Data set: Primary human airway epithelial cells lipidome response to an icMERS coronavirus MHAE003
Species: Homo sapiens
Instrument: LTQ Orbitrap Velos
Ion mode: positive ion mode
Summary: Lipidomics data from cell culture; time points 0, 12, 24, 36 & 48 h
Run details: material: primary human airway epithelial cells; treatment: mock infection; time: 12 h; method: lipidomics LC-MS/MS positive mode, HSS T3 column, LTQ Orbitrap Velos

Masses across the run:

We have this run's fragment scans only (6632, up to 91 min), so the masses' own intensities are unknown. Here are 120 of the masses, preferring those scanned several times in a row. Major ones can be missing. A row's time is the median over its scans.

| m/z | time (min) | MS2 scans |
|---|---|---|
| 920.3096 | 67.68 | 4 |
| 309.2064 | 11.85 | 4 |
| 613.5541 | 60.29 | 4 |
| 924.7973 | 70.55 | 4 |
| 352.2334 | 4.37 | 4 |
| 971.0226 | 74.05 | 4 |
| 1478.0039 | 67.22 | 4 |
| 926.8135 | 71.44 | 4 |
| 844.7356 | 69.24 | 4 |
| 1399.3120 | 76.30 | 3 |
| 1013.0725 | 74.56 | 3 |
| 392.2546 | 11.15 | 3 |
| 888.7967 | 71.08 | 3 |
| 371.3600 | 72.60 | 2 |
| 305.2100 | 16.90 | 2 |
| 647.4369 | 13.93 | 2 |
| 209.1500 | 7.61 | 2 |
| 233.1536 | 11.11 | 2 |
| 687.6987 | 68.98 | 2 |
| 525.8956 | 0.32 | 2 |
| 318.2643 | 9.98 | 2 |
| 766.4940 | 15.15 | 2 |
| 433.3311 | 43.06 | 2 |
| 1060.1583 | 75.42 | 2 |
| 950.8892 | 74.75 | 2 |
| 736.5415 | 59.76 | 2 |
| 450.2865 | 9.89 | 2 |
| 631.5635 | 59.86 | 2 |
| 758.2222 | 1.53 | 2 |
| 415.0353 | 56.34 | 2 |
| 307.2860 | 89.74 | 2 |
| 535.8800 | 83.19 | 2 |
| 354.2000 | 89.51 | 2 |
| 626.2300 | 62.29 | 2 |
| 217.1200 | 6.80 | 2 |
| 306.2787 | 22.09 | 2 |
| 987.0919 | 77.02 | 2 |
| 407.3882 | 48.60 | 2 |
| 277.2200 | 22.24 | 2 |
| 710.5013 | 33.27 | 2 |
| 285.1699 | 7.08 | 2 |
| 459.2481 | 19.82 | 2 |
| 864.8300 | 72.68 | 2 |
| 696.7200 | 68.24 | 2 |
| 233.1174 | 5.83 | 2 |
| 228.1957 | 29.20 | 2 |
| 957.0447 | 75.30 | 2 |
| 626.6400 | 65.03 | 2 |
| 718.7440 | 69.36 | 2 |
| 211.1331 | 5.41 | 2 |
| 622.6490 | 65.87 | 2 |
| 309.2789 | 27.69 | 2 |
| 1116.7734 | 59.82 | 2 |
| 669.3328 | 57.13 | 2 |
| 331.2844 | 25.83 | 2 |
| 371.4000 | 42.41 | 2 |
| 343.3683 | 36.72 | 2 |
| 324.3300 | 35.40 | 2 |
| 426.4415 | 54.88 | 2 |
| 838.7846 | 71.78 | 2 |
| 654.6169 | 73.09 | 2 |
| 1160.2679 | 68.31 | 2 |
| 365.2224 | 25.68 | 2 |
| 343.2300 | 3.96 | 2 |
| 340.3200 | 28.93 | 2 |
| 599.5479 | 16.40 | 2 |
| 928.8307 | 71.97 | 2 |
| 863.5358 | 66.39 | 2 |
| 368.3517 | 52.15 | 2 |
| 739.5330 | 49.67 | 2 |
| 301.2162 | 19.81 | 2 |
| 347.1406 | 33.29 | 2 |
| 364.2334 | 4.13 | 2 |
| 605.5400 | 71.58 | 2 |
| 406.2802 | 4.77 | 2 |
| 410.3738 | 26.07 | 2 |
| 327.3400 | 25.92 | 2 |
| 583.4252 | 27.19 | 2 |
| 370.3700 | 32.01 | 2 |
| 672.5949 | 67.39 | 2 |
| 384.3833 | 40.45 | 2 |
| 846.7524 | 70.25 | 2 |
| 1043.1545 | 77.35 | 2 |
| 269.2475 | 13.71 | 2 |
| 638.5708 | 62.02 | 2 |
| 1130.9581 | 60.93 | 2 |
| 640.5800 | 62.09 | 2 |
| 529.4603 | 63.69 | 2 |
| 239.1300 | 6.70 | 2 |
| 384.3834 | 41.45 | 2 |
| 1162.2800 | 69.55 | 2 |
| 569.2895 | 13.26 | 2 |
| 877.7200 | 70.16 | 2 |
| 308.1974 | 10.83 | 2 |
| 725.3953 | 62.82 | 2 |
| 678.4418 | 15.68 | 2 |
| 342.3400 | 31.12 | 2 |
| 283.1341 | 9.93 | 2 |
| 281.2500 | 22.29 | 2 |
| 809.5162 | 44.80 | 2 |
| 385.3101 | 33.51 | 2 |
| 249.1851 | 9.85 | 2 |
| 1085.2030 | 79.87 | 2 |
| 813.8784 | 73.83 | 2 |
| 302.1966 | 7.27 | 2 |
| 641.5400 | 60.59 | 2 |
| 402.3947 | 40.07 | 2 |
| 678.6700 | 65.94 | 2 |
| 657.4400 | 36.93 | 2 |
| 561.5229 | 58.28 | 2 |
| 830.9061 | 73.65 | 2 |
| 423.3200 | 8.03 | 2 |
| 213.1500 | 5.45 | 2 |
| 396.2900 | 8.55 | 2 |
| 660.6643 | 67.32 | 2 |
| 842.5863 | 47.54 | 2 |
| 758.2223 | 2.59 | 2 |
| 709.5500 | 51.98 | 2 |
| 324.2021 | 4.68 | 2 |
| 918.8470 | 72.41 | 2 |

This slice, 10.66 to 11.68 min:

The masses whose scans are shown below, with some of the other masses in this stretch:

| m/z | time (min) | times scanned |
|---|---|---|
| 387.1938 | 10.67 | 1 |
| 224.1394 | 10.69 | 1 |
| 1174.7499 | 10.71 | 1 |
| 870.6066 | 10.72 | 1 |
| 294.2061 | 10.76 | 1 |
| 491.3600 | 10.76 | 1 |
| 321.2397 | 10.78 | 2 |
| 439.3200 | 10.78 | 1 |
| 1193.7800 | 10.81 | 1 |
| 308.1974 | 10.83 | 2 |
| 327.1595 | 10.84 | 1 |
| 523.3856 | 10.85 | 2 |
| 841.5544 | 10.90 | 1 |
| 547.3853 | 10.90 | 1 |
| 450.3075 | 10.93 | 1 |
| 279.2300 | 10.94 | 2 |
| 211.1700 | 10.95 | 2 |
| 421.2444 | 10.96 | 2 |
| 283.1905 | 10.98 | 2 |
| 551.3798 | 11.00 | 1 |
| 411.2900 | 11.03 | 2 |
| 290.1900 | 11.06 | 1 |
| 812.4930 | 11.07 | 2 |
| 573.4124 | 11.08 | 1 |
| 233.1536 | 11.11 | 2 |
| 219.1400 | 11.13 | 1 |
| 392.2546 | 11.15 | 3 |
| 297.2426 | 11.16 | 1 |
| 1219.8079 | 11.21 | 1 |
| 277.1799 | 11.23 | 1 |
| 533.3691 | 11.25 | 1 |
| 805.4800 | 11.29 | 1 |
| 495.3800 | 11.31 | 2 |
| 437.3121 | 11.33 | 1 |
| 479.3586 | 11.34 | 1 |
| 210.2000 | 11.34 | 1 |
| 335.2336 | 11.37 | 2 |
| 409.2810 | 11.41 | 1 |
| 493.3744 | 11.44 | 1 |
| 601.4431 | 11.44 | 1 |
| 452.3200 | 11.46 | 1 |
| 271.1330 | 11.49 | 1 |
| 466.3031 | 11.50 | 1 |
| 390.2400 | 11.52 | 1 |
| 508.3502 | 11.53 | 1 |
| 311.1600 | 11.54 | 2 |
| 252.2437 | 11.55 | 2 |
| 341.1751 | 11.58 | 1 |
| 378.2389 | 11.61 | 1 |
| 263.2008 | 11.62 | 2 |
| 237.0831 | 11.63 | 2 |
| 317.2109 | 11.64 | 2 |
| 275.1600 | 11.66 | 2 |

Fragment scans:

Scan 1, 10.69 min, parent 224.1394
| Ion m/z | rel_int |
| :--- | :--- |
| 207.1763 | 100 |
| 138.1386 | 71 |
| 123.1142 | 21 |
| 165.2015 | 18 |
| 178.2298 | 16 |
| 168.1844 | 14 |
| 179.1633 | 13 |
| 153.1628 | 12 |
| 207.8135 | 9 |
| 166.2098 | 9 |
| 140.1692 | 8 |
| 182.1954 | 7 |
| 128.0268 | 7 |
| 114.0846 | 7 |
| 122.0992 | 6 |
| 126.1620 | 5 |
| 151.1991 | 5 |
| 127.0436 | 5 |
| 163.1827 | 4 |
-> Ion formula C11H18N3O2+; adduct and structure open. A better scan would help confirm this. Some main peaks are unassigned, so the spectrum may be mixed.

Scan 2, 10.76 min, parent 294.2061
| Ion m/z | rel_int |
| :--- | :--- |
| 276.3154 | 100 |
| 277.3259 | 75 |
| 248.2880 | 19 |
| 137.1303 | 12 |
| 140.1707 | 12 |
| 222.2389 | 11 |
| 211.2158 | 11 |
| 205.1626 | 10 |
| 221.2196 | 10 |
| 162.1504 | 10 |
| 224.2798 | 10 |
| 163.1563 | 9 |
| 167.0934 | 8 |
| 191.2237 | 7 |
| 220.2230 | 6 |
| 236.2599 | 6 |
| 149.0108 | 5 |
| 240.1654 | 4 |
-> Tentative composition C17H28NO3+. Some main peaks are unassigned, so the spectrum may be mixed.

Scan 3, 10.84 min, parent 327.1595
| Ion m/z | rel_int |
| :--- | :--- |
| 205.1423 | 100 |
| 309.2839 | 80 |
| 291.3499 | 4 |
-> Ion formula C20H23O4+; adduct and structure open. A better scan would help confirm this.

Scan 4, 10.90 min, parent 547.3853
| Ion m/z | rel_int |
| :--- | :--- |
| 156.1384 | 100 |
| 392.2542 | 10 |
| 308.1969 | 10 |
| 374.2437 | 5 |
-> Tentative composition C30H51N4O5+.
Fragment ions: 156.1384 = C9H18NO+; 308.1969 = C16H26N3O3+; 374.2437 = C21H32N3O3+; 392.2542 = C21H34N3O4+

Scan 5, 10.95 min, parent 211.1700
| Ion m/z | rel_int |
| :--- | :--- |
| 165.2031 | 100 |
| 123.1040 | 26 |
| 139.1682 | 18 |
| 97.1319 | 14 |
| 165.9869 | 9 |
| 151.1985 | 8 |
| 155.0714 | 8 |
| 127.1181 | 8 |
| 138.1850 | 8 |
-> Ion formula C13H23O2+; adduct and structure open. A better scan would help confirm this. Some main peaks are unassigned, so the spectrum may be mixed.

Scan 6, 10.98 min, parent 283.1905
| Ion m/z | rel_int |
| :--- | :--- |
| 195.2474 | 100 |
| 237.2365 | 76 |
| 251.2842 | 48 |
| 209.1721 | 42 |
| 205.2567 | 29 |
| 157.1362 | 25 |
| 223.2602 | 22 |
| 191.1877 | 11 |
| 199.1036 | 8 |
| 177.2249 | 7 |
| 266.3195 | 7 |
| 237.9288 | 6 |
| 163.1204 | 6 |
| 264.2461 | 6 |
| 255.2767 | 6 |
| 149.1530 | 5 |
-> Tentative composition C16H27O4+. A better scan would help confirm this. Some main peaks are unassigned, so the spectrum may be mixed.

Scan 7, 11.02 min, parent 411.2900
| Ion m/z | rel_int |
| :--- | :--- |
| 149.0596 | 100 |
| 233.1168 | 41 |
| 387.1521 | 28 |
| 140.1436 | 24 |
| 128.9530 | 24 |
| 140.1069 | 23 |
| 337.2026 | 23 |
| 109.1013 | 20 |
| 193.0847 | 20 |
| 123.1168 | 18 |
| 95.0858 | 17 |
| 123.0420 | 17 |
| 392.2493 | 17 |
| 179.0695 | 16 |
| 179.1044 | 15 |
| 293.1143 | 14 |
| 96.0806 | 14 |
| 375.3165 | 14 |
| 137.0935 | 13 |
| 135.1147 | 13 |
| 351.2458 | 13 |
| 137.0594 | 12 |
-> Tentative composition C27H39O3+.

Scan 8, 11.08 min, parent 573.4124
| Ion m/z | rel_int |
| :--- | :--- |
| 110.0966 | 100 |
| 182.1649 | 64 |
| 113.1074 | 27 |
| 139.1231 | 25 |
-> Low-mass fragments fit 139.1231 C8H15N2+, 113.1074 C6H13N2+, 110.0966 C7H12N+.

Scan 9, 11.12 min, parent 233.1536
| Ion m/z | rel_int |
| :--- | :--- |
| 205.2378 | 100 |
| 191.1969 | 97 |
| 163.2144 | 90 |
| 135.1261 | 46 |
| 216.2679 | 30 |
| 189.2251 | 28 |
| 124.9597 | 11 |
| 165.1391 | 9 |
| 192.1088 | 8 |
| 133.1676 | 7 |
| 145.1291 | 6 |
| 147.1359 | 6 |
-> Ion formula C15H21O2+; adduct and structure open. A better scan would help confirm this. Some main peaks are unassigned, so the spectrum may be mixed.

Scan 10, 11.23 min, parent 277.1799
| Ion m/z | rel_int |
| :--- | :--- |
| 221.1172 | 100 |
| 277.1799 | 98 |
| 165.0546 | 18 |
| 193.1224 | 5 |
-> Ion C17H25O3+, likely [M+H]+ of C17H24O3; structure open.
Fragment ions: 165.0546 = C9H9O3+; 193.1224 = C12H17O2+; 221.1172 = C13H17O3+; 277.1799 = C17H25O3+ precursor

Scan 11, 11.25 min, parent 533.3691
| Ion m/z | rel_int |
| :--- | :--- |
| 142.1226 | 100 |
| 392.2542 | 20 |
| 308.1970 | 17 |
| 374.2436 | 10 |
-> Ion C29H49N4O5+, likely [M+H]+ of C29H48N4O5; structure open.
Possible structures for C29H48N4O5 [M+H]+ (probability): CNCC1OCCCCC(C)Oc2ccc(NC(=O)NC3CCCCC3)cc2C(=O)N(C(C)CO)CC1C: 0.10; CC(C)NC(=O)Nc1ccc2c(c1)C(=O)N(C(C)CO)CC(C)C(CNCC1CC1)OCCCCC(C)O2 (in silico): 0.03; other: 0.87
Fragment ions: 142.1226 = C8H16NO+; 308.1970 = C16H26N3O3+; 374.2436 = C21H32N3O3+; 392.2542 = C21H34N3O4+

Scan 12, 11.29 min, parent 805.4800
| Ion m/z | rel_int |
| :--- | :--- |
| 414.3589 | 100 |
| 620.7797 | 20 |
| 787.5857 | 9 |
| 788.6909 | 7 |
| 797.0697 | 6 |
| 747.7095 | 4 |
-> Ion C42H66N6NaO8+, likely [2M+Na]+ of C21H33N3O4; structure open. Another ion of the same compound would help confirm this.

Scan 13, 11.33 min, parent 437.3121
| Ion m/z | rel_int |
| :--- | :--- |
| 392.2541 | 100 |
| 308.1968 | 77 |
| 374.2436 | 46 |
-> Tentative composition C23H41N4O4+.
Fragment ions: 308.1968 = C16H26N3O3+; 374.2436 = C21H32N3O3+; 392.2541 = C21H34N3O4+

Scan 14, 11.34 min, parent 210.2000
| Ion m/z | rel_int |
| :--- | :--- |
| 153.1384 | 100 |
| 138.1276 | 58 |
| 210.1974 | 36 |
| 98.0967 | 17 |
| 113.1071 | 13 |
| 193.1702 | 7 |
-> No annotation.

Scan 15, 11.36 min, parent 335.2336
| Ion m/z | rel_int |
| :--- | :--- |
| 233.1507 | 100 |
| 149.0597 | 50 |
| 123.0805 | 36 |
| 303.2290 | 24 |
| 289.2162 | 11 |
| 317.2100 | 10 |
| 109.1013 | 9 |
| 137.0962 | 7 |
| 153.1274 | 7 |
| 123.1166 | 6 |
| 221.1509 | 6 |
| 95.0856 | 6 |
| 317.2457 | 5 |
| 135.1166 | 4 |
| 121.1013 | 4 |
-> Low-mass fragments fit 123.1166 C9H15+, 109.1013 C8H13+, 95.0856 C7H11+.

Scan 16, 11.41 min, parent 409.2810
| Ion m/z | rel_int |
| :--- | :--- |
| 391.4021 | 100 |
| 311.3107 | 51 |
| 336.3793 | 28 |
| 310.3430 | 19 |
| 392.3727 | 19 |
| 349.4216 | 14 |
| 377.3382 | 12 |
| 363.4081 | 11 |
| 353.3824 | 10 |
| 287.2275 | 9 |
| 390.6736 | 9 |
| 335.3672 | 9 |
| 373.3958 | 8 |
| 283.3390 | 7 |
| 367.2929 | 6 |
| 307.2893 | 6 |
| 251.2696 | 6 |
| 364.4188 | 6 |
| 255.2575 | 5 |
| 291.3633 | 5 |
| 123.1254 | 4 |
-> Tentative composition C21H37N4O4+. Another ion of the same compound would help confirm this. Some main peaks are unassigned, so the spectrum may be mixed.

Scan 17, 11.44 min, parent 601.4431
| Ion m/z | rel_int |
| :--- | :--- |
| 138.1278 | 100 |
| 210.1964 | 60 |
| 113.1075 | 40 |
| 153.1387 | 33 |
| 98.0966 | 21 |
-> Low-mass fragments fit 153.1387 C9H17N2+, 138.1278 C9H16N+, 113.1075 C6H13N2+, 98.0966 C6H12N+.

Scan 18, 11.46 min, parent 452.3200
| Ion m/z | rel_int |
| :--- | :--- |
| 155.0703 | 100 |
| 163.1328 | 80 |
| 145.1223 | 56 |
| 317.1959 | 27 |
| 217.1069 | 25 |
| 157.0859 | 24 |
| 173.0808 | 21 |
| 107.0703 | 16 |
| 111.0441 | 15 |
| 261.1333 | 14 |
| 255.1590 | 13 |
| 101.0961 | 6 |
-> [M+NH4]+ of C22H42O8, probably Bis[2-(2-butoxyethoxy)ethyl] hexandioate, CCCCOCCOCCOC(=O)CCCCC(=O)OCCOCCOCCCC.
Possible structures for C22H42O8 [M+NH4]+ (probability): Bis[2-(2-butoxyethoxy)ethyl] hexandioate, CCCCOCCOCCOC(=O)CCCCC(=O)OCCOCCOCCCC: 0.72; bis[2-[2-(2-methylpropoxy)ethoxy]ethyl] hexanedioate, CC(C)COCCOCCOC(=O)CCCCC(=O)OCCOCCOCC(C)C: 0.07; bis[2-(2-butoxyethoxy)ethyl] 3-methylpentanedioate, CCCCOCCOCCOC(=O)CC(C)CC(=O)OCCOCCOCCCC: 0.03; other: 0.18
Fragment ions: 101.0961 = C6H13O+; 107.0703 = C4H11O3+; 111.0441 = C6H7O2+; 145.1223 = C8H17O2+; 155.0703 = C8H11O3+; 157.0859 = C8H13O3+; 163.1328 = C8H19O3+; 173.0808 = C8H13O4+; 217.1069 = C10H17O5+

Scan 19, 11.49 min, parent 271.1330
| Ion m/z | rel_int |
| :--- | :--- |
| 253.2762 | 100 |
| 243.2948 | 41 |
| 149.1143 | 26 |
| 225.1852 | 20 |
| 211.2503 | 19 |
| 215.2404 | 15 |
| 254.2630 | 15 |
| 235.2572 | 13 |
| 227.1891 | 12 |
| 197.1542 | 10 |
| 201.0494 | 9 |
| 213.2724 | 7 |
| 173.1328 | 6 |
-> Ion formula C17H19O3+; adduct and structure open. A better scan would help confirm this. Some main peaks are unassigned, so the spectrum may be mixed.

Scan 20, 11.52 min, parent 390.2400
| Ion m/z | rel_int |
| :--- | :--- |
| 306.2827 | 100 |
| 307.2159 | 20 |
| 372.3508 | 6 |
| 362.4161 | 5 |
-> Tentative composition C21H32N3O4+. A better scan would help confirm this. Some main peaks are unassigned, so the spectrum may be mixed.

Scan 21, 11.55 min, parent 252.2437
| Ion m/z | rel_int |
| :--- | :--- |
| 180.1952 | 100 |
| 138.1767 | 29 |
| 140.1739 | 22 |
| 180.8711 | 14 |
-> Ion formula C15H30N3+; adduct and structure open. A better scan would help confirm this. Some main peaks are unassigned, so the spectrum may be mixed.

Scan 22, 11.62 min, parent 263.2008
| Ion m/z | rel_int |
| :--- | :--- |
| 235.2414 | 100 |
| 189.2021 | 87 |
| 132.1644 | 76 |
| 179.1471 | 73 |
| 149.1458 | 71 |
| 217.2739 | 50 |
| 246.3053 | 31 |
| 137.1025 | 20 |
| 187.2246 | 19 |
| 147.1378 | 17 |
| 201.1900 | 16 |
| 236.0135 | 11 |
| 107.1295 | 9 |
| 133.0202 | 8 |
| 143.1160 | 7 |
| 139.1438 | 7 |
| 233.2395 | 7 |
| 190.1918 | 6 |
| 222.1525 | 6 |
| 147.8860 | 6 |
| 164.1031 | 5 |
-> Tentative composition C17H27O2+. A better scan would help confirm this. Some main peaks are unassigned, so the spectrum may be mixed.

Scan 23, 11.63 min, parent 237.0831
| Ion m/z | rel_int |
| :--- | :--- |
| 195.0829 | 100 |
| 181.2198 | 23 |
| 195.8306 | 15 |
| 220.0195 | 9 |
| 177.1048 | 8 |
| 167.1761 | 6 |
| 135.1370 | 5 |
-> Likely inorganic or metal-containing ion. A better scan would help confirm this.

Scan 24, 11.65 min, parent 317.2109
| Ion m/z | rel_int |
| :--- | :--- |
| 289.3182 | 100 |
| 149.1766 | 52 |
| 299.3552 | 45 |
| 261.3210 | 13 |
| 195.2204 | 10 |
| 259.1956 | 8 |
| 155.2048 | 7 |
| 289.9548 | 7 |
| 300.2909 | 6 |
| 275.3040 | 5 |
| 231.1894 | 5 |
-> Ion formula C20H29O3+; adduct and structure open. A better scan would help confirm this. Some main peaks are unassigned, so the spectrum may be mixed.

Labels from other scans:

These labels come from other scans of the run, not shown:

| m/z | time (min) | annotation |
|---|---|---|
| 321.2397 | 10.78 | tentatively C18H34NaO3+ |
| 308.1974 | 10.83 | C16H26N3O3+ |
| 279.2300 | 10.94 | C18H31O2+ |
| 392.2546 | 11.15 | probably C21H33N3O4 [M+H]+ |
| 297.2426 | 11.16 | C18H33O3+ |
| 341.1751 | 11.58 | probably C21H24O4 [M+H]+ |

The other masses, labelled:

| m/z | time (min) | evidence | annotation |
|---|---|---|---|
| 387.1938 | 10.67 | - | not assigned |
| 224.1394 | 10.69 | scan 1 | probably C11H18N3O2+ (the spectrum may be mixed) |
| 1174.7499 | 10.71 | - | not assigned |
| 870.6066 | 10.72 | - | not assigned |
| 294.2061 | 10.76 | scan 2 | tentatively C17H28NO3+ (the spectrum may be mixed) |
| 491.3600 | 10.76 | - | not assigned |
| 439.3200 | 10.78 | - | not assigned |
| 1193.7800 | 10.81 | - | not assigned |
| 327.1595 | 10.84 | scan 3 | probably C20H23O4+ |
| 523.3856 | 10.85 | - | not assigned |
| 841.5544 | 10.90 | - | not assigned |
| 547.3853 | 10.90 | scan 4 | tentatively C30H51N4O5+ |
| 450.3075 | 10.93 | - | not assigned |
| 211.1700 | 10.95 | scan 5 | probably C13H23O2+ (the spectrum may be mixed) |
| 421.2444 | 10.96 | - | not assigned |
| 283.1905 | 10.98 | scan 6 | tentatively C16H27O4+ (the spectrum may be mixed) |
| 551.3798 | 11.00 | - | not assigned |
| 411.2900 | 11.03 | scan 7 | tentatively C27H39O3+ |
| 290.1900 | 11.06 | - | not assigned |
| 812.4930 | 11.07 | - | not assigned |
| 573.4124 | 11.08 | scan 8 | not assigned |
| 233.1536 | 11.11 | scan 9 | probably C15H21O2+ (the spectrum may be mixed) |
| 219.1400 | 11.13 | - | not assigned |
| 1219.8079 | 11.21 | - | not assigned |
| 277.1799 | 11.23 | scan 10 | probably C17H24O3 [M+H]+ |
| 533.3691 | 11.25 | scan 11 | probably C29H48N4O5 [M+H]+ |
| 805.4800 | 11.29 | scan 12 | probably C21H33N3O4 [2M+Na]+ |
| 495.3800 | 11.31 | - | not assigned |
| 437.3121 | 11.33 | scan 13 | tentatively C23H41N4O4+ |
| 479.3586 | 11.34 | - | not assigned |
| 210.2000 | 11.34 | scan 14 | not assigned |
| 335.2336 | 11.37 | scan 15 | not assigned |
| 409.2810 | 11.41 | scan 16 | tentatively C21H37N4O4+ (the spectrum may be mixed) |
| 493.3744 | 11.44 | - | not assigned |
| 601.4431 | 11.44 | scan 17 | not assigned |
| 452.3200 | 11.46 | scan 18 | likely Bis[2-(2-butoxyethoxy)ethyl] hexandioate, C22H42O8 [M+NH4]+, usually a lab contaminant |
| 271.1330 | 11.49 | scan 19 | probably C17H19O3+ (the spectrum may be mixed) |
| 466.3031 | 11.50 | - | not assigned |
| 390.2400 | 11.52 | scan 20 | tentatively C21H32N3O4+ (the spectrum may be mixed) |
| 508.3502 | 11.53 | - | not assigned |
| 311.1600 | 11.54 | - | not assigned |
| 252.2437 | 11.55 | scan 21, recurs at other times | probably C15H30N3+ (the spectrum may be mixed) (perhaps background, or a peak's tail) |
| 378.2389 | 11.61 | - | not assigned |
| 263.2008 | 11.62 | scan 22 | tentatively C17H27O2+ (the spectrum may be mixed) |
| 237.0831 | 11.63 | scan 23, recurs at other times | probably an inorganic or metal-containing ion (perhaps background, or a peak's tail) |
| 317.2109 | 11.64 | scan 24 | probably C20H29O3+ (the spectrum may be mixed) |
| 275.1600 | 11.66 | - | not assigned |